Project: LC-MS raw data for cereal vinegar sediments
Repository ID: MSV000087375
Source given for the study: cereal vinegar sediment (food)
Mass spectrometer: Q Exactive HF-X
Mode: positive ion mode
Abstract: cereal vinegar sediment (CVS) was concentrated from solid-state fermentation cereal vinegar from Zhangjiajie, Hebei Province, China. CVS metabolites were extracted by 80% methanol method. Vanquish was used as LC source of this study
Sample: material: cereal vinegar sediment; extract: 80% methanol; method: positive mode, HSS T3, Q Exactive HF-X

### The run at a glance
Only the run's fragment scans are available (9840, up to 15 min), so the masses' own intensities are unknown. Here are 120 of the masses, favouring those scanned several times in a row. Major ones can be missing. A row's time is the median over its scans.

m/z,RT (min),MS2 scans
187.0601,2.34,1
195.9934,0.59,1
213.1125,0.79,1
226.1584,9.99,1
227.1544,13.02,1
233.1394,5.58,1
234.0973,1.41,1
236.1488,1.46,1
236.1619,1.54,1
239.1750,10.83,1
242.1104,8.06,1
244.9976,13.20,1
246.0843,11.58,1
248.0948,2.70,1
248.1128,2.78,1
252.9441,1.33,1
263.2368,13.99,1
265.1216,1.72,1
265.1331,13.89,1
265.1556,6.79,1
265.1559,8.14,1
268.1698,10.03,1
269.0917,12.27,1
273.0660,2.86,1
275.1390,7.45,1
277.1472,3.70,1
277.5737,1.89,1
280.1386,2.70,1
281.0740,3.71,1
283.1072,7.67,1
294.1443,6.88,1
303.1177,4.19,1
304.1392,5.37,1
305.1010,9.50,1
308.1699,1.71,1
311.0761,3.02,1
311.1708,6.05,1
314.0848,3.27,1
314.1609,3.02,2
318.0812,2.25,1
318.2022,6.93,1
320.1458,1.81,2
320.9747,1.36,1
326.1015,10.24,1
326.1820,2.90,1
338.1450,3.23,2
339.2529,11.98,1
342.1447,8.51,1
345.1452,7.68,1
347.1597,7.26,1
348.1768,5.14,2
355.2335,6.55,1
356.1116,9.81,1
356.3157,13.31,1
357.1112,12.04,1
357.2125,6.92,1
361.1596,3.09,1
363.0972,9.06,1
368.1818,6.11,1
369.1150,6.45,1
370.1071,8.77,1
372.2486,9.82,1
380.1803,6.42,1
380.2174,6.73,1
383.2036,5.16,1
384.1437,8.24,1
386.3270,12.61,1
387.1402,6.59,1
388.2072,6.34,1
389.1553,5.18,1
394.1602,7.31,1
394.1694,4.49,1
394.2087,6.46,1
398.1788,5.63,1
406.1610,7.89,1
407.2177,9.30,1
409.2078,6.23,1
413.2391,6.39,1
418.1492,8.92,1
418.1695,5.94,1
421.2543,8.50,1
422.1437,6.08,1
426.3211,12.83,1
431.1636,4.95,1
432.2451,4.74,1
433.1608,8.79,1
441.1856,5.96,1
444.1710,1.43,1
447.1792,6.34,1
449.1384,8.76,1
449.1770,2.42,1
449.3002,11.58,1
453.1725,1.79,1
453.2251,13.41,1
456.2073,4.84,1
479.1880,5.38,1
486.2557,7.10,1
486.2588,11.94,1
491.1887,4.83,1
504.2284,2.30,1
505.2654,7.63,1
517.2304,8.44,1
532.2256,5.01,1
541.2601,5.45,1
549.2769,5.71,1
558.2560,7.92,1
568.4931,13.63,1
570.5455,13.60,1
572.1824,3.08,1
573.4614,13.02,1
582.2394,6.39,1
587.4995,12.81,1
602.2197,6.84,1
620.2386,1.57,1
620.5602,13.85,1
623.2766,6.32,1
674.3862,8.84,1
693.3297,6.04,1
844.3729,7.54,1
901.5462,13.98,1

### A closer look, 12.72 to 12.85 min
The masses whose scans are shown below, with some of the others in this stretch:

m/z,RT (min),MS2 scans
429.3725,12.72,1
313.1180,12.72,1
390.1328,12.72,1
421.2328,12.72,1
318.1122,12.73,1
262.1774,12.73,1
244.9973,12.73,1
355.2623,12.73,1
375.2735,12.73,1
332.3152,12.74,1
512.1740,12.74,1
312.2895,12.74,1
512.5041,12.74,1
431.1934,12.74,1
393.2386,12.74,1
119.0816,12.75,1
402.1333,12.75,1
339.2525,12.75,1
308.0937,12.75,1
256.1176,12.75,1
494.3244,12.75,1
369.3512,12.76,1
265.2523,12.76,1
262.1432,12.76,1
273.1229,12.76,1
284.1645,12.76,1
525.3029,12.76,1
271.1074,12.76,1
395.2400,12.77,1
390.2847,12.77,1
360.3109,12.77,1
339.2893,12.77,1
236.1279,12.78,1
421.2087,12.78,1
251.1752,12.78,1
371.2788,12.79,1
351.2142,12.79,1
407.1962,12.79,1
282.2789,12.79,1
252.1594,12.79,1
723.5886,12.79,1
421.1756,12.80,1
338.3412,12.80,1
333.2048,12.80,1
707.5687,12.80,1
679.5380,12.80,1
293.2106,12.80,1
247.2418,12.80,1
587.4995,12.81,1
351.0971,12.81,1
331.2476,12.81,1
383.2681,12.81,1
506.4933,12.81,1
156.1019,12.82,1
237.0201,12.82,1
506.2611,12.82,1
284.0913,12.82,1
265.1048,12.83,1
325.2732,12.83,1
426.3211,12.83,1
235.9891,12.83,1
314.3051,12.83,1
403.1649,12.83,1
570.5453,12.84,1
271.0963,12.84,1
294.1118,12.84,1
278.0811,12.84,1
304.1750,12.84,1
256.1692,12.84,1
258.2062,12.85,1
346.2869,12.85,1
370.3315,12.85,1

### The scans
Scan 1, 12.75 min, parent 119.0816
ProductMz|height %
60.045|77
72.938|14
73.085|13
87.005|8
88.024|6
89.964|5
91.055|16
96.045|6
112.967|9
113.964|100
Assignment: Ion formula probably C4H11N2O2+. This spectrum alone may not be enough to confirm it. Much of the strong signal is not assigned to this ion.

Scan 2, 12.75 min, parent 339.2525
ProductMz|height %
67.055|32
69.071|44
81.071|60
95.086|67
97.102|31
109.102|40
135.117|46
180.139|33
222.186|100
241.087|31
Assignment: Composition C20H35O4+; not identified further.
Annotated peaks: 135.117 C10H15+ | 109.102 C8H13+ | 97.102 C7H13+ | 95.086 C7H11+ | 81.071 C6H9+ | 69.071 C5H9+ | 67.055 C5H7+

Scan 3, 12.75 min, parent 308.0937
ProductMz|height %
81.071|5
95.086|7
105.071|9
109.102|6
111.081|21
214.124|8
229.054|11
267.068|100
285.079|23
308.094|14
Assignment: By mass alone: 111.081 C7H11O+, 109.102 C8H13+, 105.071 C8H9+, 95.086 C7H11+, 81.071 C6H9+.

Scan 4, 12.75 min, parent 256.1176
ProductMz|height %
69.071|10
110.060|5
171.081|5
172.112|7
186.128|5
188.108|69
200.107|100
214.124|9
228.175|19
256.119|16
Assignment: Ion formula probably C12H18NO5+. Another ion of the same compound would help confirm this.

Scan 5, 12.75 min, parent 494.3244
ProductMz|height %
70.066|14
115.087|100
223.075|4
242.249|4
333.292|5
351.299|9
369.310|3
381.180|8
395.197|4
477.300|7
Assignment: By mass alone: 115.087 C5H11N2O+, 70.066 C4H8N+.

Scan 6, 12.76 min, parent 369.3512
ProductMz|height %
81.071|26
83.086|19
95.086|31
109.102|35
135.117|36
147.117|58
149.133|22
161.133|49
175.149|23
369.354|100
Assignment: Composition C27H45+; not identified further. Likely class: Steroids and steroid derivatives.
Annotated peaks: 369.354 C27H45+ precursor | 175.149 C13H19+ | 161.133 C12H17+ | 149.133 C11H17+ | 147.117 C11H15+ | 135.117 C10H15+ | 109.102 C8H13+ | 95.086 C7H11+ | 83.086 C6H11+ | 81.071 C6H9+

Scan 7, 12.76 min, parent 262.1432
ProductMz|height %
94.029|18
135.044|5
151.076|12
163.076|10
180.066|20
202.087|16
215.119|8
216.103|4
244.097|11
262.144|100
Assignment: Composition C15H20NO3+; not identified further.
Annotated peaks: 262.144 C15H20NO3+ precursor | 216.103 C13H14NO2+ | 202.087 C12H12NO2+ | 180.066 C9H10NO3+ | 163.076 C10H11O2+ | 151.076 C9H11O2+ | 135.044 C8H7O2+ | 94.029 C5H4NO+

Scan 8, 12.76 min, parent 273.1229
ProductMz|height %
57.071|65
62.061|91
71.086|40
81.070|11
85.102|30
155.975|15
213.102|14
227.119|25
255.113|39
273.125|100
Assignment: Ion formula probably C15H17N2O3+.
Annotated peaks: 273.125 C15H17N2O3+ precursor | 255.113 C15H15N2O2+ | 227.119 C14H15N2O+ | 81.070 C6H9+ | 71.086 C5H11+ | 62.061 C2H8NO+ | 57.071 C4H9+

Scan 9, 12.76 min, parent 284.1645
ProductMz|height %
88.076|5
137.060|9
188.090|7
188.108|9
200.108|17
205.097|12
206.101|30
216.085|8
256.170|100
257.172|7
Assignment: Ion formula probably C18H22NO2+.
Annotated peaks: 256.170 C17H22NO+ | 200.108 C13H14NO+ | 188.108 C12H14NO+ | 137.060 C8H9O2+ | 88.076 C4H10NO+

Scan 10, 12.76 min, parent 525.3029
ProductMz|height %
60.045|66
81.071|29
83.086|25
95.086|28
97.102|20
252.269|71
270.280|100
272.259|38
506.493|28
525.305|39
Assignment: By mass alone: 97.102 C7H13+, 95.086 C7H11+, 83.086 C6H11+, 81.071 C6H9+.

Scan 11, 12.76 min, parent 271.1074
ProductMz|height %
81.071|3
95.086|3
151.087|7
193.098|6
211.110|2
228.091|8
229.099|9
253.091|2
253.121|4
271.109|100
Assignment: Ion formula probably C15H15N2O3+.
Annotated peaks: 271.109 C15H15N2O3+ precursor | 229.099 C13H13N2O2+ | 228.091 C13H12N2O2+• | 151.087 C8H11N2O+ | 95.086 C7H11+ | 81.071 C6H9+

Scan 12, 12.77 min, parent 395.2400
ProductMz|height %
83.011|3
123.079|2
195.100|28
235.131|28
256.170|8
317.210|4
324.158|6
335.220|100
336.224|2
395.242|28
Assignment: Likely formula C20H36O6 ([M+Na]+, ion C20H36NaO6+). Likely class: Fatty Acyls.
Candidates for C20H36O6 [M+Na]+, with the chance of each: CCCCCC(O)C(C=CC(O)CCCCCCCC(=O)O)OC(C)=O (in silico): 0.07 | CCCCCC(OC(C)=O)C(O)C=CC(O)CCCCCCCC(=O)O (in silico): 0.03 | none of these: 0.90
Annotated peaks: 395.242 C20H36NaO6+ precursor | 335.220 C18H32NaO4+ | 235.131 C12H20NaO3+ | 195.100 C9H16NaO3+

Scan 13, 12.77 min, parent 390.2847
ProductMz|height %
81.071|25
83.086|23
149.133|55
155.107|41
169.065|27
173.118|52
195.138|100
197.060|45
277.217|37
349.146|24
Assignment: Elutes with scan 12, and the two masses fit one molecule, C20H36O6, as [M+Na]+ there and [M+NH4]+ here. That would make the ion C20H40NO6+.
Annotated peaks: 277.217 C18H29O2+ | 195.138 C12H19O2+ | 173.118 C9H17O3+ | 169.065 C12H9O+ | 155.107 C9H15O2+ | 149.133 C11H17+ | 83.086 C6H11+ | 81.071 C6H9+

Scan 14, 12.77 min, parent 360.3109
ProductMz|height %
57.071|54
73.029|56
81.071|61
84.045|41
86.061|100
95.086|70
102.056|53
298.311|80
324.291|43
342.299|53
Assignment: Composition C20H42NO4+; not identified further. Likely class: Fatty Acyls.
Annotated peaks: 324.291 C20H38NO2+ | 298.311 C19H40NO+ | 102.056 C4H8NO2+ | 95.086 C7H11+ | 86.061 C4H8NO+ | 84.045 C4H6NO+ | 81.071 C6H9+ | 73.029 C3H5O2+ | 57.071 C4H9+

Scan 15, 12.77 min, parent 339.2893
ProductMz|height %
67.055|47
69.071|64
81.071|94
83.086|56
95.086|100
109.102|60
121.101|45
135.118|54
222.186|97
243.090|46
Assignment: Composition C21H39O3+; not identified further.
Annotated peaks: 135.118 C10H15+ | 121.101 C9H13+ | 109.102 C8H13+ | 95.086 C7H11+ | 83.086 C6H11+ | 81.071 C6H9+ | 69.071 C5H9+ | 67.055 C5H7+

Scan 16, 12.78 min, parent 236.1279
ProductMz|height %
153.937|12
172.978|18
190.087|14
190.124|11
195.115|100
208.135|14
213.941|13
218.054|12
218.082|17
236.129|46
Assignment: Ion formula probably C13H18NO3+. Another ion of the same compound would help confirm this.

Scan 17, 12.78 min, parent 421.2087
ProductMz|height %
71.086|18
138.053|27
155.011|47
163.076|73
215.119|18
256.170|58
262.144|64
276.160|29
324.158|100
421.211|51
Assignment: By mass alone: 71.086 C5H11+.

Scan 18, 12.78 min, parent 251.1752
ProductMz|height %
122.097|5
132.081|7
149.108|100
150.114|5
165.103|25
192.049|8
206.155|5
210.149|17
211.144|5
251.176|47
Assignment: Composition C14H23N2O2+; not identified further.
Annotated peaks: 251.176 C14H23N2O2+ precursor | 211.144 C11H19N2O2+ | 210.149 C12H20NO2+ | 206.155 C13H20NO+ | 165.103 C9H13N2O+ | 149.108 C9H13N2+ | 132.081 C9H10N+ | 122.097 C8H12N+

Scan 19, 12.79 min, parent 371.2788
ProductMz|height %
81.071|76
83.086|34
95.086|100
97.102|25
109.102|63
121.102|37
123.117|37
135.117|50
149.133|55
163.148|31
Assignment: Ion formula probably C21H39O5+.
Annotated peaks: 163.148 C12H19+ | 149.133 C11H17+ | 135.117 C10H15+ | 123.117 C9H15+ | 121.102 C9H13+ | 109.102 C8H13+ | 97.102 C7H13+ | 95.086 C7H11+ | 83.086 C6H11+ | 81.071 C6H9+

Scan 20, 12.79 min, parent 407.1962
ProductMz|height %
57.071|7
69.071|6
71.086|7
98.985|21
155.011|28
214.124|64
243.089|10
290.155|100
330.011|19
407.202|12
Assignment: By mass alone: 71.086 C5H11+, 69.071 C5H9+, 57.071 C4H9+.

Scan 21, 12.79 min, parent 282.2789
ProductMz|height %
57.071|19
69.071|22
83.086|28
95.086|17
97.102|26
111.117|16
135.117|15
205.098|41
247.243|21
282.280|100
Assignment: Composition C18H36NO+; not identified further. Likely class: Fatty Acyls.
Annotated peaks: 282.280 C18H36NO+ precursor | 247.243 C18H31+ | 135.117 C10H15+ | 111.117 C8H15+ | 97.102 C7H13+ | 95.086 C7H11+ | 83.086 C6H11+ | 69.071 C5H9+ | 57.071 C4H9+

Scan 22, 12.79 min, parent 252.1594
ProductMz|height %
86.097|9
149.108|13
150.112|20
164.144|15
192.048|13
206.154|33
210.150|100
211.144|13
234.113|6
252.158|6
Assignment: Likely formula C14H21NO3 ([M+H]+, ion C14H22NO3+). Likely class: Carboxylic acids and derivatives.
Annotated peaks: 252.158 C14H22NO3+ precursor | 210.150 C12H20NO2+ | 206.154 C13H20NO+ | 164.144 C11H18N+ | 86.097 C5H12N+

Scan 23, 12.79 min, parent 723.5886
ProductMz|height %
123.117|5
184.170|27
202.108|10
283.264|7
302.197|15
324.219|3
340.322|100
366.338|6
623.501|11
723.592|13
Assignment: Ion formula probably C42H79N2O7+.
Annotated peaks: 723.592 C42H79N2O7+ precursor | 623.501 C36H67N2O6+ | 366.338 C23H44NO2+ | 340.322 C21H42NO2+ | 302.197 C15H28NO5+ | 283.264 C18H35O2+ | 202.108 C9H16NO4+ | 184.170 C11H22NO+ | 123.117 C9H15+

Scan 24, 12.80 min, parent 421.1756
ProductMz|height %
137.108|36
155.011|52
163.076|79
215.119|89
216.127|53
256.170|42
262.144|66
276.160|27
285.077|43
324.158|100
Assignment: Ion formula probably C24H25N2O5+. Another ion of the same compound would help confirm this.
Annotated peaks: 285.077 C16H13O5+ | 216.127 C13H16N2O+• | 215.119 C13H15N2O+ | 163.076 C10H11O2+ | 137.108 C8H13N2+

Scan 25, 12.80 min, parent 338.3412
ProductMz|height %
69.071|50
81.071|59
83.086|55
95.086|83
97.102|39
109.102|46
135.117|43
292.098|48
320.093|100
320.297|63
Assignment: Ion formula probably C22H44NO+.
Annotated peaks: 135.117 C10H15+ | 109.102 C8H13+ | 97.102 C7H13+ | 95.086 C7H11+ | 83.086 C6H11+ | 81.071 C6H9+ | 69.071 C5H9+

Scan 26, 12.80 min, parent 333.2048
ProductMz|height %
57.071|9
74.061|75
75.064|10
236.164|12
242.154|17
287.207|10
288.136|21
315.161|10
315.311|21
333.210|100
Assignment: By mass alone: 74.061 C3H8NO+, 57.071 C4H9+.

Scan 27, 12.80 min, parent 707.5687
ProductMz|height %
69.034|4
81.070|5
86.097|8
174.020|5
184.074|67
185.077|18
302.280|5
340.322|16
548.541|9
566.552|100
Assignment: Composition C38H80N2O7P+; not identified further.
Annotated peaks: 566.552 C36H72NO3+ | 340.322 C21H42NO2+ | 184.074 C5H15NO4P+ | 86.097 C5H12N+ | 81.070 C6H9+ | 69.034 C4H5O+

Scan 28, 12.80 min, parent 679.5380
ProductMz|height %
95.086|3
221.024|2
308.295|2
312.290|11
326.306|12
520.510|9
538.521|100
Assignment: Probably PE-Cer 34:0;O3, C36H75N2O7P, as [M+H]+.
Annotated peaks: 538.521 C34H68NO3+ | 520.510 C34H66NO2+ | 326.306 C20H40NO2+ | 312.290 C19H38NO2+

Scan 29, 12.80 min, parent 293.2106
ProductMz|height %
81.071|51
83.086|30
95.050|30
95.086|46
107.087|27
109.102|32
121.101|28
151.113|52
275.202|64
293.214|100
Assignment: Composition C18H29O3+; not identified further. Likely class: Fatty Acyls.
Annotated peaks: 293.214 C18H29O3+ precursor | 275.202 C18H27O2+ | 151.113 C10H15O+ | 121.101 C9H13+ | 109.102 C8H13+ | 107.087 C8H11+ | 95.086 C7H11+ | 95.050 C6H7O+ | 83.086 C6H11+ | 81.071 C6H9+

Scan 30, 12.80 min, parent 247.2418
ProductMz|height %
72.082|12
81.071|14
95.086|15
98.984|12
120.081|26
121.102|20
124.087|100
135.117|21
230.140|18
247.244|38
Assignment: By mass alone: 135.117 C10H15+, 121.102 C9H13+, 95.086 C7H11+, 81.071 C6H9+.

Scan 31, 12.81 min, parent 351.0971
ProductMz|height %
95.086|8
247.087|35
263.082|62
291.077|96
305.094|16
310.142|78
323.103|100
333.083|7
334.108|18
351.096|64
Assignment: Precursor loses CO to 323.103, CH2O2 to 305.094, C2H4O2 to 291.077. By mass alone: 95.086 C7H11+.

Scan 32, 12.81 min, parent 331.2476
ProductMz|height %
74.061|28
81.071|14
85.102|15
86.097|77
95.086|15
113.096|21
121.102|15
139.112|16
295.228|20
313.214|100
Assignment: Precursor loses 2 H2O to 295.228. By mass alone: 121.102 C9H13+, 113.096 C7H13O+, 95.086 C7H11+, 86.097 C5H12N+, 85.102 C6H13+, 81.071 C6H9+, 74.061 C3H8NO+. Commonly read as 86.097 (leucine or isoleucine immonium), though other structures fit.

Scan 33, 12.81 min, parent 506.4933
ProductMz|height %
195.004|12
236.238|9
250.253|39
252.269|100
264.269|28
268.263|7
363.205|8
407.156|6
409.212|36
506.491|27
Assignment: Ion formula probably C33H64NO2+.
Annotated peaks: 506.491 C33H64NO2+ precursor | 264.269 C18H34N+ | 252.269 C17H34N+ | 250.253 C17H32N+ | 236.238 C16H30N+

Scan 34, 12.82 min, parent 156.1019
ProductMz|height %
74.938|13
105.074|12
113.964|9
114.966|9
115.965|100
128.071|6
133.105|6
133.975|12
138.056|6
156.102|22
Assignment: Ion formula probably C8H14NO2+. Much of the strong signal is not assigned to this ion.

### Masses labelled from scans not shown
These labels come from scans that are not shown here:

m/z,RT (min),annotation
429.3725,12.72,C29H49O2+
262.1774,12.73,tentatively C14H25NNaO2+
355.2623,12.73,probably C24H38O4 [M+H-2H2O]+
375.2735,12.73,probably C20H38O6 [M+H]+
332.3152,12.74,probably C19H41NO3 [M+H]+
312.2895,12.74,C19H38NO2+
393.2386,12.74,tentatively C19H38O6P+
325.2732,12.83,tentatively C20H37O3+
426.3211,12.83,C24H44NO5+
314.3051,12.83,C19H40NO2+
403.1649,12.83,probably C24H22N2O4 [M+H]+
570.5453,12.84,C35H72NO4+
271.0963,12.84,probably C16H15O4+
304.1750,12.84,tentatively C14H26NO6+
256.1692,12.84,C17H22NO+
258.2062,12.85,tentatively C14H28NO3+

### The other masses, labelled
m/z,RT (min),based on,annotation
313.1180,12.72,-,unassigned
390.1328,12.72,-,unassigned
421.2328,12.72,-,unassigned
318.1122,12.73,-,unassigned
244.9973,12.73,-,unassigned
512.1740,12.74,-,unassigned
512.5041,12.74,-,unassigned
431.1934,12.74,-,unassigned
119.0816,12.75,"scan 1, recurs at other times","tentatively C4H11N2O2+ (the spectrum may be mixed) (perhaps background, or a peak's tail)"
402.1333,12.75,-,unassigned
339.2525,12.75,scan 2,C20H35O4+
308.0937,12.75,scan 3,unassigned
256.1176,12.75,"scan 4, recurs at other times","tentatively C12H18NO5+ (perhaps background, or a peak's tail)"
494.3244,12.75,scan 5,unassigned
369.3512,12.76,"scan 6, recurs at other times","C27H45+ (perhaps background, or a peak's tail)"
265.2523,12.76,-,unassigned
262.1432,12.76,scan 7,C15H20NO3+
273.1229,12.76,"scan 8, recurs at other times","tentatively C15H17N2O3+ (perhaps background, or a peak's tail)"
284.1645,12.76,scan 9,tentatively C18H22NO2+
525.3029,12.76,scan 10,unassigned
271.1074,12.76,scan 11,tentatively C15H15N2O3+
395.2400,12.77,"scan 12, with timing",probably [M+Na]+ of the molecule that gives 390.2847 (C20H36O6)
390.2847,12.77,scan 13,probably C20H36O6 [M+NH4]+
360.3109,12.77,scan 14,C20H42NO4+
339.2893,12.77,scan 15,C21H39O3+
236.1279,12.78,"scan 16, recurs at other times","tentatively C13H18NO3+ (perhaps background, or a peak's tail)"
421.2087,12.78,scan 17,unassigned
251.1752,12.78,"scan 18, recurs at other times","C14H23N2O2+ (perhaps background, or a peak's tail)"
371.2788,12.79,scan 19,tentatively C21H39O5+
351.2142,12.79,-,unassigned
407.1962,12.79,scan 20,unassigned
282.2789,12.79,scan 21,C18H36NO+
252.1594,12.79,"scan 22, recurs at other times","probably C14H21NO3 [M+H]+ (perhaps background, or a peak's tail)"
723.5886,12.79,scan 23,tentatively C42H79N2O7+
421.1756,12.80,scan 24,tentatively C24H25N2O5+
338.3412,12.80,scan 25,tentatively C22H44NO+
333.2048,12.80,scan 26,unassigned
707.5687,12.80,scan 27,C38H80N2O7P+
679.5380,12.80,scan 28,"likely PE-Cer 34:0;O3, C36H75N2O7P [M+H]+"
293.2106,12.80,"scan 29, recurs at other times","C18H29O3+ (perhaps background, or a peak's tail)"
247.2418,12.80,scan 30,unassigned
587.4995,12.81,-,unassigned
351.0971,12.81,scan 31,unassigned
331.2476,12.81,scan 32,unassigned
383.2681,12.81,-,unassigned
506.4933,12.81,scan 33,tentatively C33H64NO2+
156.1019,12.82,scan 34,tentatively C8H14NO2+ (the spectrum may be mixed)
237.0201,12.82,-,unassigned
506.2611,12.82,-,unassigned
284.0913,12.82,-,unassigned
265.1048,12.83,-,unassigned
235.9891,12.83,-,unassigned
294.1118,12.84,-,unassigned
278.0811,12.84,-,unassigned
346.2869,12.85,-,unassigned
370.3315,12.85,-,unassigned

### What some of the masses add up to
- At 12.77 min, 2 masses probably come from one molecule, C20H36O6: 390.2847 [M+NH4]+ and 395.2400 [M+Na]+.